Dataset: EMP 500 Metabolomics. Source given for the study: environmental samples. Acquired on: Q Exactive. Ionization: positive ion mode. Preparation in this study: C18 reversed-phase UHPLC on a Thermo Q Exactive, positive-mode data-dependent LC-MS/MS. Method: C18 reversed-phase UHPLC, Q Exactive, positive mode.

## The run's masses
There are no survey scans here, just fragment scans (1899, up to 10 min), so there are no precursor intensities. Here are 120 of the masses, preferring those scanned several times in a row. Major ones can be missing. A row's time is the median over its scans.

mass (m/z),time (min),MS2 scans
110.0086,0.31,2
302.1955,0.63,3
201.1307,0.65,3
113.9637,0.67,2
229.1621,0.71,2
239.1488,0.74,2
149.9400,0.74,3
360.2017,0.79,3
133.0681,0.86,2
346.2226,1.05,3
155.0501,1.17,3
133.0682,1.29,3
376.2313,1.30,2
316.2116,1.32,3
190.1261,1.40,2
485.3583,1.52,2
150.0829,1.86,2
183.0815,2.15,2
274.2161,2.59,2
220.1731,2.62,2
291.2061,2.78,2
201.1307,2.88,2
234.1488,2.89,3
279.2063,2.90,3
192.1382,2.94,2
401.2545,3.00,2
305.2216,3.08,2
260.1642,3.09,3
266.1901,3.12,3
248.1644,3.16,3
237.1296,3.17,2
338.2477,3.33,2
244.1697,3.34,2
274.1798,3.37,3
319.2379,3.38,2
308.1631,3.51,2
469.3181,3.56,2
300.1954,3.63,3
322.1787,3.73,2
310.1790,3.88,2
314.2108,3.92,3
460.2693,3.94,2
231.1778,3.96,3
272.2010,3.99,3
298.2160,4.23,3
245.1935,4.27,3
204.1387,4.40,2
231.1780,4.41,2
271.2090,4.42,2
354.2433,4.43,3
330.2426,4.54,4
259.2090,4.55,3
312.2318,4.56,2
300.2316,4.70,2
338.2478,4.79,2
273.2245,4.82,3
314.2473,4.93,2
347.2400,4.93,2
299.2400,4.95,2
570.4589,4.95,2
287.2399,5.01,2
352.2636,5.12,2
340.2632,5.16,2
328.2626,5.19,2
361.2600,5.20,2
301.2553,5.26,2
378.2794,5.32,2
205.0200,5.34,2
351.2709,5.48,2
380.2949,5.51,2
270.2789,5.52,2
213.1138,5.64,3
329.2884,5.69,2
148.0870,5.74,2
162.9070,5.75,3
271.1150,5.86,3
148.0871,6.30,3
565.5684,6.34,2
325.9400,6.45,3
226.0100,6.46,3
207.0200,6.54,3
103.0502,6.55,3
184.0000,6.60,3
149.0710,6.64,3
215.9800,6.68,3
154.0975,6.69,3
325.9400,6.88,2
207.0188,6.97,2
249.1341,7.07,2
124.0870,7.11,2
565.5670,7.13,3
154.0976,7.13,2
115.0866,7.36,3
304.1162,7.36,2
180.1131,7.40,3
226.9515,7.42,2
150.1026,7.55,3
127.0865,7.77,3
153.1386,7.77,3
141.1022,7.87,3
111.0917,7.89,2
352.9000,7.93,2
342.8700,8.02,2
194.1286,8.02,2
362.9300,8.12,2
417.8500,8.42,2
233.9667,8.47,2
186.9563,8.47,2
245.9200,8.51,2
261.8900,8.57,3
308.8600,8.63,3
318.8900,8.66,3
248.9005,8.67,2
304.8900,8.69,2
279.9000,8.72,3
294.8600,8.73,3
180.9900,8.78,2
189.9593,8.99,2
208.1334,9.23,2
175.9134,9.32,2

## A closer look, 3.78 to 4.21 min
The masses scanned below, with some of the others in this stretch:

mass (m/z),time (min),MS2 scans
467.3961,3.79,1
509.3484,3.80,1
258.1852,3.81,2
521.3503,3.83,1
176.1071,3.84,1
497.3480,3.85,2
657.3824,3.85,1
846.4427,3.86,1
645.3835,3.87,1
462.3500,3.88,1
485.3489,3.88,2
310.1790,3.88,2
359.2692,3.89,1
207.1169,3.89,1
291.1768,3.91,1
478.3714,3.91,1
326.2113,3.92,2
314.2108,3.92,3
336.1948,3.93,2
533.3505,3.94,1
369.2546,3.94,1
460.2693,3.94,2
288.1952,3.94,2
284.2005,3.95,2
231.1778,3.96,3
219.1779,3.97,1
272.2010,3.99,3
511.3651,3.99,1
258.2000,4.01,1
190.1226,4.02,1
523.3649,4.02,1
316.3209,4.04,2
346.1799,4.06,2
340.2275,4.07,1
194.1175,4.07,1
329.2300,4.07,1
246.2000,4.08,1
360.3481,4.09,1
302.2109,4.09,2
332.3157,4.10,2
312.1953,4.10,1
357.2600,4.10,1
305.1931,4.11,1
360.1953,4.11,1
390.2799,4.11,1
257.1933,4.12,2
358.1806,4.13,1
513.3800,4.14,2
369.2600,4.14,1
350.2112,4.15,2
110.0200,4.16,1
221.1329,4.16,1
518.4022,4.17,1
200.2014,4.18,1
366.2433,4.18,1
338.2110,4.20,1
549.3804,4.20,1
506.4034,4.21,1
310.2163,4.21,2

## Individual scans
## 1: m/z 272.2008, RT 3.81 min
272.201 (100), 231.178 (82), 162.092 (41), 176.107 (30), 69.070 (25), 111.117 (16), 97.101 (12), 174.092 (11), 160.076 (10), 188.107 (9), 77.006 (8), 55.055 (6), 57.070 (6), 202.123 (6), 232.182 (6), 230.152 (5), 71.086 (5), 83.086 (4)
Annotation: Composition C18H26NO+; not identified further.
Peak formulas, by exact mass:
55.055 C4H7+
57.070 C4H9+
69.070 C5H9+
71.086 C5H11+
83.086 C6H11+
97.101 C7H13+
111.117 C8H15+
160.076 C10H10NO+
162.092 C10H12NO+
174.092 C11H12NO+ loss of C7H14
176.107 C11H14NO+ loss of C7H12
188.107 C12H14NO+ loss of C6H12
202.123 C13H16NO+ loss of C5H10
272.201 C18H26NO+ precursor

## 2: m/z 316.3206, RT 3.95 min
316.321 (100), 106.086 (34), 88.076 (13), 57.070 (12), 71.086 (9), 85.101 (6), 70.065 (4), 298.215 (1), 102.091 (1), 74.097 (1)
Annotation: Composition C19H42NO2+; not identified further.
Peak formulas, by exact mass:
57.070 C4H9+
71.086 C5H11+
85.101 C6H13+
316.321 C19H42NO2+ precursor

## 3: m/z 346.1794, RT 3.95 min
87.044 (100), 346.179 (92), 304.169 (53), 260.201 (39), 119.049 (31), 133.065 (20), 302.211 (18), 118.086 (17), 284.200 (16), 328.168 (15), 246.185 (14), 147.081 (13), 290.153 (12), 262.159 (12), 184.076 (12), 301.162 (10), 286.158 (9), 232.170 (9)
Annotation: Composition C23H24NO2+; not identified further. A better scan would help confirm this.
Peak formulas, by exact mass:
87.044 C4H7O2+
118.086 C5H12NO2+
119.049 C8H7O+
133.065 C9H9O+
147.081 C10H11O+
184.076 C12H10NO+
262.159 C19H20N+ loss of C4H4O2
286.158 C21H20N+ loss of C2H4O2
290.153 C20H20NO+ loss of C3H4O
304.169 C21H22NO+ loss of C2H2O
328.168 C23H22NO+ loss of H2O
346.179 C23H24NO2+ precursor

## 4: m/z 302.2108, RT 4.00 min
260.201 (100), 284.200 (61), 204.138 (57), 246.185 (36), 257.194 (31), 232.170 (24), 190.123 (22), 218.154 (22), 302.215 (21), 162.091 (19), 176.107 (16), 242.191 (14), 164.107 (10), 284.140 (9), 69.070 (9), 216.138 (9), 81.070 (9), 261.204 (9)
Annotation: Tentative composition C19H28NO2+.
Peak formulas, by exact mass:
69.070 C5H9+
81.070 C6H9+
162.091 C10H12NO+
164.107 C10H14NO+
176.107 C11H14NO+
190.123 C12H16NO+
204.138 C13H18NO+ loss of C6H10O
216.138 C14H18NO+ loss of C5H10O
218.154 C14H20NO+ loss of C5H8O
232.170 C15H22NO+ loss of C4H6O
242.191 C17H24N+ loss of C2H4O2
246.185 C16H24NO+ loss of C3H4O
260.201 C17H26NO+ loss of C2H2O
284.200 C19H26NO+ loss of H2O
302.215 C19H28NO2+ precursor

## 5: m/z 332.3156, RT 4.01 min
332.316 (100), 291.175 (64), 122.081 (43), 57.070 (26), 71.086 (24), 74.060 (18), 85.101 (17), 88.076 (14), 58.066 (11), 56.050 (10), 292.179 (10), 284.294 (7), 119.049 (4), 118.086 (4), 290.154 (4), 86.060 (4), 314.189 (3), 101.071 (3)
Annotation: Tentative composition C19H42NO3+. A better scan would help confirm this.
Peak formulas, by exact mass:
56.050 C3H6N+
57.070 C4H9+
58.066 C3H8N+
71.086 C5H11+
74.060 C3H8NO+
85.101 C6H13+
86.060 C4H8NO+
88.076 C4H10NO+
118.086 C5H12NO2+
122.081 C4H12NO3+
284.294 C18H38NO+ loss of CH4O2
332.316 C19H42NO3+ precursor

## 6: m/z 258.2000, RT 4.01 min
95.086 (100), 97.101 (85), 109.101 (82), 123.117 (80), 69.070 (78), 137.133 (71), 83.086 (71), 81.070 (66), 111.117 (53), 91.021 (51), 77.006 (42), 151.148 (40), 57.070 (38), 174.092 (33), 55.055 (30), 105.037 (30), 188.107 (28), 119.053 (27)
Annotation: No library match. No confident formula. By mass alone: 151.148 C11H19+, 137.133 C10H17+, 123.117 C9H15+, 111.117 C8H15+, 109.101 C8H13+, 97.101 C7H13+, 95.086 C7H11+, 83.086 C6H11+, 81.070 C6H9+, 69.070 C5H9+, 57.070 C4H9+, 55.055 C4H7+.

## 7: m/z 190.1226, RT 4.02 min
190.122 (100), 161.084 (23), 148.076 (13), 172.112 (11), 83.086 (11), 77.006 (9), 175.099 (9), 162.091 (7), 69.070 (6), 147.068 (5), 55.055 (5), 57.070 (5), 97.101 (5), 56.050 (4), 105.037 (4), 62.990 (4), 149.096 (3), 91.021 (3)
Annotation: Composition C12H16NO+; not identified further.
Peak formulas, by exact mass:
55.055 C4H7+
56.050 C3H6N+
57.070 C4H9+
69.070 C5H9+
83.086 C6H11+
97.101 C7H13+ loss of C5H3NO
147.068 C9H9NO+•
148.076 C9H10NO+ loss of C3H6
149.096 C10H13O+ loss of C2H3N
161.084 C10H11NO+•
162.091 C10H12NO+ loss of C2H4
172.112 C12H14N+ loss of H2O
175.099 C11H13NO+•
190.122 C12H16NO+ precursor

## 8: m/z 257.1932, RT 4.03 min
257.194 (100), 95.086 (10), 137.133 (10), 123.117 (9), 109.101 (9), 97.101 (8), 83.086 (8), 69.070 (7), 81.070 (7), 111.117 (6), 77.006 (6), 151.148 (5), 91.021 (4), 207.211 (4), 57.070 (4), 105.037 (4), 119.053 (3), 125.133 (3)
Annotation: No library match. Formula candidates: C15H29OS+, score 0.75. If C15H29OS+: fragment formulas: 207.211 C15H27+, 151.148 C11H19+, 137.133 C10H17+, 125.133 C9H17+, 123.117 C9H15+, 119.053 C5H11OS+, 111.117 C8H15+, 109.101 C8H13+, 105.037 C4H9OS+, 97.101 C7H13+, 95.086 C7H11+, 91.021 C3H7OS+, 83.086 C6H11+, 81.070 C6H9+, 77.006 C2H5OS+, 69.070 C5H9+, 57.070 C4H9+.

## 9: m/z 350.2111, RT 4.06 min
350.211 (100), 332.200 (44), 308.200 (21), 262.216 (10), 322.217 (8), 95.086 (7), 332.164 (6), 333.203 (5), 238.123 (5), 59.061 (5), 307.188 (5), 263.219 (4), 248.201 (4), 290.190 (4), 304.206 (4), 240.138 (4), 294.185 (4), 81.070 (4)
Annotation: Tentative composition C23H28NO2+.
Peak formulas, by exact mass:
81.070 C6H9+
95.086 C7H11+
238.123 C16H16NO+
240.138 C16H18NO+
290.190 C21H24N+ loss of C2H4O2
294.185 C20H24NO+ loss of C3H4O
304.206 C22H26N+ loss of CH2O2
308.200 C21H26NO+ loss of C2H2O
322.217 C22H28NO+ loss of CO
332.200 C23H26NO+ loss of H2O
350.211 C23H28NO2+ precursor

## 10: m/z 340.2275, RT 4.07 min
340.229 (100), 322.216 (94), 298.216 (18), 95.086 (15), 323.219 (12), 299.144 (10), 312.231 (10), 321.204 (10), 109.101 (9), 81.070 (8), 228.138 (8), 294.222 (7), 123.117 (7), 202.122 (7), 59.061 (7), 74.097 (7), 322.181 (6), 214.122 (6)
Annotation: Composition C22H30NO2+; not identified further.
Peak formulas, by exact mass:
74.097 C4H12N+
81.070 C6H9+
95.086 C7H11+
109.101 C8H13+
123.117 C9H15+
202.122 C13H16NO+
214.122 C14H16NO+
228.138 C15H18NO+
294.222 C21H28N+ loss of CH2O2
298.216 C20H28NO+ loss of C2H2O
312.231 C21H30NO+ loss of CO
322.216 C22H28NO+ loss of H2O
340.229 C22H30NO2+ precursor

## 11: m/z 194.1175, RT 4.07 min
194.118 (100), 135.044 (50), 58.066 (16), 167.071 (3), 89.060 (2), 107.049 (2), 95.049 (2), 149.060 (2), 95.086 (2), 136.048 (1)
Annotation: C11H16NO2+; most likely C11H16NO2 as [M]+. No structure assigned.
Structure candidates for C11H16NO2 [M]+, most likely first:
(4-carboxyphenyl)methyl-trimethylazanium, C[N+](C)(C)Cc1ccc(C(=O)O)cc1 (57%)
(3-carboxyphenyl)methyl-trimethylazanium, C[N+](C)(C)Cc1cccc(C(=O)O)c1 (6%)
not listed (37%)
Peak formulas, by exact mass:
58.066 C3H8N+
107.049 C7H7O+ loss of C4H9NO
135.044 C8H7O2+ loss of C3H9N
194.118 C11H16NO2+ precursor

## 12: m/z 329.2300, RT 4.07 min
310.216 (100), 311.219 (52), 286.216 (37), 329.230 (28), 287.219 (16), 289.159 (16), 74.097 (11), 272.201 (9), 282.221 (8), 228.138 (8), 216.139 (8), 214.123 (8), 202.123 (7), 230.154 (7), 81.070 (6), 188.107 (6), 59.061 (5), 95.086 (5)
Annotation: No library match. No confident formula. Neutral losses: H2O to 311.219. By mass alone: 95.086 C7H11+, 81.070 C6H9+, 74.097 C4H12N+, 59.061 C2H7N2+.

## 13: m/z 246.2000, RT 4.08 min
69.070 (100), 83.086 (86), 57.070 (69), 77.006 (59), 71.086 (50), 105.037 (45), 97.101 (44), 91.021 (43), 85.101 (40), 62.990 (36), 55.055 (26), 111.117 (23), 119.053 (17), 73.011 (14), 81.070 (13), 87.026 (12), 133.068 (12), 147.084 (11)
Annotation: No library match. No confident formula. By mass alone: 111.117 C8H15+, 97.101 C7H13+, 85.101 C6H13+, 83.086 C6H11+, 71.086 C5H11+, 69.070 C5H9+, 57.070 C4H9+, 55.055 C4H7+.

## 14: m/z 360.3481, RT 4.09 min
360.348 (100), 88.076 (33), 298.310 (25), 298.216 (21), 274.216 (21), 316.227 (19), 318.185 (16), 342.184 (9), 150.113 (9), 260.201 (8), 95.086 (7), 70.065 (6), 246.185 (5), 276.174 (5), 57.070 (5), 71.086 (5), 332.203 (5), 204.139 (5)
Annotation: Tentative composition C21H46NO3+.

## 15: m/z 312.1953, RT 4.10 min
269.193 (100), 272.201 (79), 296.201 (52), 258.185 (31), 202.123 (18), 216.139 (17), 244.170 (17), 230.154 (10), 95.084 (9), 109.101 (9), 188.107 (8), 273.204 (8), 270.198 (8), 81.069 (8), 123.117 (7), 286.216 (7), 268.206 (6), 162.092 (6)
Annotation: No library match. No confident formula. By mass alone: 123.117 C9H15+, 109.101 C8H13+.

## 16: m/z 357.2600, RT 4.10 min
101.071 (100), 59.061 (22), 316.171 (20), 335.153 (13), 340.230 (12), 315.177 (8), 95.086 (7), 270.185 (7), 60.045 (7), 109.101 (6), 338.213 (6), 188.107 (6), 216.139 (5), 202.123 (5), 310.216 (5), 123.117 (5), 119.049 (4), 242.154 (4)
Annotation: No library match. Formula candidates: C16H33N6O3+, score 0.18. By mass alone: 109.101 C8H13+, 101.071 C4H9N2O+, 95.086 C7H11+, 60.045 C2H6NO+, 59.061 C2H7N2+.

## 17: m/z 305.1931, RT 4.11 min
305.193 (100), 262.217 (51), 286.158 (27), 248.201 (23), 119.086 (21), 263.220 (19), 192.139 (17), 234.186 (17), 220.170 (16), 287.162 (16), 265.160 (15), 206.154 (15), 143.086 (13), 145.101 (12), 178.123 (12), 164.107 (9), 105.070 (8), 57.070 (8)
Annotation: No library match. No confident formula. By mass alone: 145.101 C11H13+, 143.086 C11H11+, 119.086 C9H11+, 105.070 C8H9+, 57.070 C4H9+.

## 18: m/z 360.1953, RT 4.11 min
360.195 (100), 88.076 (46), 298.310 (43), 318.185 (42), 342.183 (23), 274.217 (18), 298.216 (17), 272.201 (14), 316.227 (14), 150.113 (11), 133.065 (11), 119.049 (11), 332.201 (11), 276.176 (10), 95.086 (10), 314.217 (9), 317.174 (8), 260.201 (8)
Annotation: Tentative composition C24H26NO2+. A better scan would help confirm this.
Peak formulas, by exact mass:
88.076 C4H10NO+
95.086 C7H11+
119.049 C8H7O+
133.065 C9H9O+
276.176 C20H22N+ loss of C4H4O2
318.185 C22H24NO+ loss of C2H2O
332.201 C23H26NO+ loss of CO
342.183 C24H24NO+ loss of H2O
360.195 C24H26NO2+ precursor

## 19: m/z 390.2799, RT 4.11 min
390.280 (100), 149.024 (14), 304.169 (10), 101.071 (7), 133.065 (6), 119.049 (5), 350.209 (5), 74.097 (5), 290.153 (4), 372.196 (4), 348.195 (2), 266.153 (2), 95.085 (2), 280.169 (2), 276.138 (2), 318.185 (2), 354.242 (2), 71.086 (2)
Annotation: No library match. No confident formula. By mass alone: 101.071 C4H9N2O+, 95.085 C7H11+, 74.097 C4H12N+, 71.086 C5H11+.

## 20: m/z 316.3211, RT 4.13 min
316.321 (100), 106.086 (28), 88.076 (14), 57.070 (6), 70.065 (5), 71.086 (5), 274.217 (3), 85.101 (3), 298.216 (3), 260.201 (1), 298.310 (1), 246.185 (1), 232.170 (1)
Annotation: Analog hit: Lauryldiethanolamine | CCCCCCCCCCCCN(CCO)CCO | [M+H]+ | delta +42.0470 | +C3H6. Formula C19H41NO2, [M+H]+. The link is tentative.
Peak formulas, by exact mass:
57.070 C4H9+
70.065 C4H8N+
71.086 C5H11+
85.101 C6H13+
88.076 C4H10NO+
106.086 C4H12NO2+
298.310 C19H40NO+ loss of H2O
316.321 C19H42NO2+ precursor

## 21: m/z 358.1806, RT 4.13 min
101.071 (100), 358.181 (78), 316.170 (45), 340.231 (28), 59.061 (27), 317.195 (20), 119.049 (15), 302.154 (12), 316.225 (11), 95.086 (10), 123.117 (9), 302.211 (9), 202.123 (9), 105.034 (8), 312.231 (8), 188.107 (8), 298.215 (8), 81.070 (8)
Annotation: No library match. Formula candidates: C16H28N3O4S+, score 0.20. Neutral losses: C2H2O to 316.170. By mass alone: 123.117 C9H15+, 101.071 C4H9N2O+, 95.086 C7H11+, 81.070 C6H9+, 59.061 C2H7N2+.

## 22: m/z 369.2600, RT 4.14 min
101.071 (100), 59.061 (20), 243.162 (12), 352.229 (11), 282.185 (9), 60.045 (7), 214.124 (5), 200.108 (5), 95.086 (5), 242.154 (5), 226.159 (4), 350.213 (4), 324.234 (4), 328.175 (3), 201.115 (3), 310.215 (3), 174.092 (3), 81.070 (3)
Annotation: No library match. No confident formula. By mass alone: 101.071 C4H9N2O+, 60.045 C2H6NO+, 59.061 C2H7N2+.

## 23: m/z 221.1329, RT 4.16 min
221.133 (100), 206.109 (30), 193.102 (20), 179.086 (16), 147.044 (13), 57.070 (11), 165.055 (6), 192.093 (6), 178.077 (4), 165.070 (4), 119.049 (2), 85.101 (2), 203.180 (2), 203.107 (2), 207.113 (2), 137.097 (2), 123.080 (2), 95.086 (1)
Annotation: Composition C17H17+; not identified further.
Peak formulas, by exact mass:
57.070 C4H9+
165.070 C13H9+ loss of C4H8
178.077 C14H10+•
179.086 C14H11+ loss of C3H6
192.093 C15H12+•
193.102 C15H13+ loss of C2H4
206.109 C16H14+•
221.133 C17H17+ precursor

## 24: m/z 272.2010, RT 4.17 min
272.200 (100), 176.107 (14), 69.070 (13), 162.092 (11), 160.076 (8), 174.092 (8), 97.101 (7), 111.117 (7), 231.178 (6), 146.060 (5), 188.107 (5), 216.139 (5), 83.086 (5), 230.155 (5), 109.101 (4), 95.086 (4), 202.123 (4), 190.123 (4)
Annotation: Composition C18H26NO+; not identified further.
Peak formulas, by exact mass:
69.070 C5H9+
83.086 C6H11+
95.086 C7H11+
97.101 C7H13+
109.101 C8H13+
111.117 C8H15+
146.060 C9H8NO+
160.076 C10H10NO+
162.092 C10H12NO+
174.092 C11H12NO+ loss of C7H14
176.107 C11H14NO+ loss of C7H12
188.107 C12H14NO+ loss of C6H12
190.123 C12H16NO+ loss of C6H10
202.123 C13H16NO+ loss of C5H10
216.139 C14H18NO+ loss of C4H8
230.155 C15H20NO+ loss of C3H6
272.200 C18H26NO+ precursor

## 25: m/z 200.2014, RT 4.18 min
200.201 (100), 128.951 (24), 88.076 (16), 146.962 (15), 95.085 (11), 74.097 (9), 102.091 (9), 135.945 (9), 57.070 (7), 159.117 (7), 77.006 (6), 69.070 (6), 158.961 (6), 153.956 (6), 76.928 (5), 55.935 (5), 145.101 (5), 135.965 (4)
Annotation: Composition C12H26NO+; not identified further.

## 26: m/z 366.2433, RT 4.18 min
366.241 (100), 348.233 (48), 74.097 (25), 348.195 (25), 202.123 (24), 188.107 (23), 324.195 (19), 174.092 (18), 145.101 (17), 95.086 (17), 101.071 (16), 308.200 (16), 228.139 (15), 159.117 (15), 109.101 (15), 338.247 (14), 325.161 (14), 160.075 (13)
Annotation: Tentative composition C24H32NO2+.
Peak formulas, by exact mass:
74.097 C4H12N+
95.086 C7H11+
109.101 C8H13+
145.101 C11H13+
159.117 C12H15+
160.075 C10H10NO+
174.092 C11H12NO+
188.107 C12H14NO+
202.123 C13H16NO+
228.139 C15H18NO+
308.200 C21H26NO+ loss of C3H6O
324.195 C21H26NO2+ loss of C3H6
338.247 C23H32NO+ loss of CO
348.233 C24H30NO+ loss of H2O
366.241 C24H32NO2+ precursor

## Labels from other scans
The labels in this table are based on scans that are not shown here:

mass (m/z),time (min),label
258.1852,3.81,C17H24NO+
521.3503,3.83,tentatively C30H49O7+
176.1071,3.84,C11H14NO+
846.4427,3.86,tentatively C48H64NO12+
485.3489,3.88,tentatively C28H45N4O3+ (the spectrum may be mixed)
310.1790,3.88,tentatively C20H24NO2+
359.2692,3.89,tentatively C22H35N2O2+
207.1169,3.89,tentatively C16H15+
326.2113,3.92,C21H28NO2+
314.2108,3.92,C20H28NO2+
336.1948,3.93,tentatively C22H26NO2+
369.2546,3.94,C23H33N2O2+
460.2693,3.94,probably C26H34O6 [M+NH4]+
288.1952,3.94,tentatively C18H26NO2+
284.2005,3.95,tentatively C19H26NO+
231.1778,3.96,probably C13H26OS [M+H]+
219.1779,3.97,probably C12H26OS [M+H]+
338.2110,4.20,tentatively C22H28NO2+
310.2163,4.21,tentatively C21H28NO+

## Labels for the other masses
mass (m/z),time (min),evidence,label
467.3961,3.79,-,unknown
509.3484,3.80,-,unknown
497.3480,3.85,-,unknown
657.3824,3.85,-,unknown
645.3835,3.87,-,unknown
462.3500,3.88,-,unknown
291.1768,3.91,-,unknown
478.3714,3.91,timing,probably [2M+NH4]+ of the molecule that gives 231.1778 (C13H26OS)
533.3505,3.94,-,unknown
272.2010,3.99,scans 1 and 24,C18H26NO+
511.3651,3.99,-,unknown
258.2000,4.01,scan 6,unknown
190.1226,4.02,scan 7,C12H16NO+
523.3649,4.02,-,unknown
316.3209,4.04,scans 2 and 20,probably C19H41NO2 [M+H]+
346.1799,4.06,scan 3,probably C23H24NO2+
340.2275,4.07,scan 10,C22H30NO2+
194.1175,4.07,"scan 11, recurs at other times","probably C11H16NO2 [M]+ (perhaps background, or a peak's tail)"
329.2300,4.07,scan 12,unknown
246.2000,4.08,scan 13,unknown
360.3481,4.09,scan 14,tentatively C21H46NO3+
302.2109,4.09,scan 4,tentatively C19H28NO2+
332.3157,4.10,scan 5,tentatively C19H42NO3+
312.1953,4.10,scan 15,unknown
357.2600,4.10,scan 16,unknown
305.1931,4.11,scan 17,unknown
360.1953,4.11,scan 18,tentatively C24H26NO2+
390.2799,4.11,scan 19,unknown
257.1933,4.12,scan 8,unknown
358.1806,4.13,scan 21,unknown
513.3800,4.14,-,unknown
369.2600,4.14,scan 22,unknown
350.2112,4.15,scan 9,tentatively C23H28NO2+
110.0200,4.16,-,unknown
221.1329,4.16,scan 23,C17H17+
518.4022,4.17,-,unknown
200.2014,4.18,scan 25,probably C12H26NO+
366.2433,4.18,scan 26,tentatively C24H32NO2+
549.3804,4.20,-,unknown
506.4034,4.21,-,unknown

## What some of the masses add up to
- At 3.96 min, 2 masses probably come from one molecule, C13H26OS: 231.1778 [M+H]+ and 478.3714 [2M+NH4]+.